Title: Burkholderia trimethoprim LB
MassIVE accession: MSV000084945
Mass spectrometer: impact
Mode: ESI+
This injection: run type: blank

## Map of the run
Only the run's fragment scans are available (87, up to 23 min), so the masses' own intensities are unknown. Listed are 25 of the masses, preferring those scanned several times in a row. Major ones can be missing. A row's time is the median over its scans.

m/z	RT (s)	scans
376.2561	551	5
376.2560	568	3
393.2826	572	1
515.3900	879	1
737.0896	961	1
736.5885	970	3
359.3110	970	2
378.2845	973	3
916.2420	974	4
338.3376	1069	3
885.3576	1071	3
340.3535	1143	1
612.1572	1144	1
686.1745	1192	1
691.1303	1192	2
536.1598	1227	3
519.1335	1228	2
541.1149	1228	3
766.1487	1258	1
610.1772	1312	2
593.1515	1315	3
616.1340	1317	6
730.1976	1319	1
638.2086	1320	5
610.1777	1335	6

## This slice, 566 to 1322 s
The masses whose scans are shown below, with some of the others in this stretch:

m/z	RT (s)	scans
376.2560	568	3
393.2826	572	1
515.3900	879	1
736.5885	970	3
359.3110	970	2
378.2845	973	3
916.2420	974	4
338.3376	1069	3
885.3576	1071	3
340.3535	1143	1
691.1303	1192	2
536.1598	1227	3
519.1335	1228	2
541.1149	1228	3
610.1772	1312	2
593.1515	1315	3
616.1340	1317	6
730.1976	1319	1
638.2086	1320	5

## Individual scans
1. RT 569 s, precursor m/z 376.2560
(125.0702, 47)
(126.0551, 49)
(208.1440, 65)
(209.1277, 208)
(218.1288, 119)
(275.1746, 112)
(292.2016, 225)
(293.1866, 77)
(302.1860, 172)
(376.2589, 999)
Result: [M+H]+ of C21H33N3O3, probably CC(C)(C)C(=O)Nc1cc(NC(=O)C(C)(C)C)cc(NC(=O)C(C)(C)C)c1. Confidence 0.71.
Peak assignments:
- 125.0702: C6H9N2O+
- 126.0551: C6H8NO2+
- 208.1440: C11H18N3O+
- 209.1277: C11H17N2O2+
- 218.1288: C12H16N3O+
- 275.1746: C16H23N2O2+ (piece *c1cc(NC(=O)C(C)(C)C)cc(NC(=O)C(C)(C)C)c1)
- 292.2016: C16H26N3O2+ (piece *Nc1cc(NC(=O)C(C)(C)C)cc(NC(=O)C(C)(C)C)c1)
- 293.1866: C16H25N2O3+ (loss of C5H9N)
- 302.1860: C17H24N3O2+ (loss of C4H10O)
- 376.2589: C21H34N3O3+ precursor
Structure candidates for C21H33N3O3 [M+H]+, most likely first:
- CC(C)(C)C(=O)Nc1cc(NC(=O)C(C)(C)C)cc(NC(=O)C(C)(C)C)c1 0.71
- not listed 0.29

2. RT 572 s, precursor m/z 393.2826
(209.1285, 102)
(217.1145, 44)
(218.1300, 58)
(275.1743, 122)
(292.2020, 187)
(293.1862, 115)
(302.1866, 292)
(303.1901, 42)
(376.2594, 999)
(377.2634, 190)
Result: Comes out with scan 1, and together they fit one molecule, C21H33N3O3, as [M+H]+ there and [M+NH4]+ here. Tentatively CC(C)(C)C(=O)Nc1cc(NC(=O)C(C)(C)C)cc(NC(=O)C(C)(C)C)c1 (C21H33N3O3, [M+NH4]+). Confidence 0.67. Class: Benzene and substituted derivatives.
Peak assignments:
- 209.1285: C11H17N2O2+
- 275.1743: C16H23N2O2+
- 292.2020: C16H26N3O2+
- 293.1862: C16H25N2O3+
- 376.2594: C21H34N3O3+ (loss of NH3)
Structure candidates for C21H33N3O3 [M+NH4]+, most likely first:
- CC(C)(C)C(=O)Nc1cc(NC(=O)C(C)(C)C)cc(NC(=O)C(C)(C)C)c1 0.67
- N-[3,5-bis(2-methylbutanoylamino)phenyl]-2-methylbutanamide, CCC(C)C(=O)Nc1cc(NC(=O)C(C)CC)cc(NC(=O)C(C)CC)c1 0.05
- not listed 0.28

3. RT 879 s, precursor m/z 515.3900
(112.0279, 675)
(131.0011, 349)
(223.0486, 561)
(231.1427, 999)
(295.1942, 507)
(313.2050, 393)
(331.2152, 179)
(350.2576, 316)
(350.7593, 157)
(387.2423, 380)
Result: Unknown.

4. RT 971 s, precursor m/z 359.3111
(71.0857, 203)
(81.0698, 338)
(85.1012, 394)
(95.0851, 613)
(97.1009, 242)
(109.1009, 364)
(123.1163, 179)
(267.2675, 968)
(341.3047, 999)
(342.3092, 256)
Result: Likely the lipid MG 18:0 (C21H42O4, [M+H]+). Confidence 0.78.
Peak assignments:
- 71.0857: C5H11+
- 81.0698: C6H9+
- 85.1012: C6H13+
- 95.0851: C7H11+
- 97.1009: C7H13+
- 109.1009: C8H13+
- 123.1163: C9H15+
- 267.2675: C18H35O+ (loss of C3H8O3)
- 341.3047: C21H41O3+ (loss of H2O)

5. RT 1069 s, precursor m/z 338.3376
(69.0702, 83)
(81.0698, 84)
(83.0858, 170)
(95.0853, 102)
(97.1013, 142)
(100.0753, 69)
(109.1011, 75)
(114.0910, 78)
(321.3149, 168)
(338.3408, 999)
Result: Likely formula C22H43NO ([M+H]+, ion C22H44NO+). Confidence 0.93. Class: Fatty Acyls.
Peak assignments:
- 69.0702: C5H9+
- 81.0698: C6H9+
- 83.0858: C6H11+
- 95.0853: C7H11+
- 97.1013: C7H13+
- 100.0753: C5H10NO+
- 109.1011: C8H13+
- 114.0910: C6H12NO+
- 321.3149: C22H41O+ (loss of NH3)
- 338.3408: C22H44NO+ precursor

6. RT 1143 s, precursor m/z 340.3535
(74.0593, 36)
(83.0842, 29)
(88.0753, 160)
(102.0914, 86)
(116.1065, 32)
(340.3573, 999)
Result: [M+H]+ of C22H45NO; a weak lead is Docosanamide, CCCCCCCCCCCCCCCCCCCCCC(N)=O or something close to it. Confidence 0.69. Class: Fatty Acyls.
Peak assignments:
- 74.0593: C3H8NO+
- 83.0842: C6H11+
- 88.0753: C4H10NO+
- 102.0914: C5H12NO+
- 116.1065: C6H14NO+
- 340.3573: C22H46NO+ precursor

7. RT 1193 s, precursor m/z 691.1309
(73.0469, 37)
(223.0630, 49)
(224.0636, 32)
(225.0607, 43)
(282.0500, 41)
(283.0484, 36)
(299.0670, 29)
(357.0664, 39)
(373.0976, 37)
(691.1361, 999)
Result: Reads as siloxane background ion. Confidence 0.95.

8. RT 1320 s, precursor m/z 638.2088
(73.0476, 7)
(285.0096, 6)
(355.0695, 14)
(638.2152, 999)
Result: Reads as siloxane background ion. A better scan would help confirm this. Confidence 0.93.

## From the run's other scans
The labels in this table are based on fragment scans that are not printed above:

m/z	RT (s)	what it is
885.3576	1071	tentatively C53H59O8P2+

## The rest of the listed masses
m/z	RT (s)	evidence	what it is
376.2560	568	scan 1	likely CC(C)(C)C(=O)Nc1cc(NC(=O)C(C)(C)C)cc(NC(=O)C(C)(C)C)c1, C21H33N3O3 [M+H]+, usually a lab contaminant
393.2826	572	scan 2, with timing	probably [M+NH4]+ of the molecule that gives 376.2560 (C21H33N3O3), usually a lab contaminant
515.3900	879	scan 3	unknown
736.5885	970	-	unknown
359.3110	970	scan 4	likely MG 18:0, C21H42O4 [M+H]+
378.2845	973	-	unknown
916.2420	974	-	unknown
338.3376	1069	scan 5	probably C22H43NO [M+H]+
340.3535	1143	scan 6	tentatively Docosanamide or an isomer, C22H45NO [M+H]+, usually a lab contaminant
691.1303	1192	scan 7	probably a siloxane background ion
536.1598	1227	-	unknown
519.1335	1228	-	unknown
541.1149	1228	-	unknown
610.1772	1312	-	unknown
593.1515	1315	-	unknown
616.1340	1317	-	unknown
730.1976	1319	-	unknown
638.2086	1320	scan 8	probably a siloxane background ion

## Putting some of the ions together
- At 568 s, 2 masses probably come from one molecule, likely CC(C)(C)C(=O)Nc1cc(NC(=O)C(C)(C)C)cc(NC(=O)C(C)(C)C)c1 (C21H33N3O3), usually a lab contaminant: 376.2560 [M+H]+ and 393.2826 [M+NH4]+.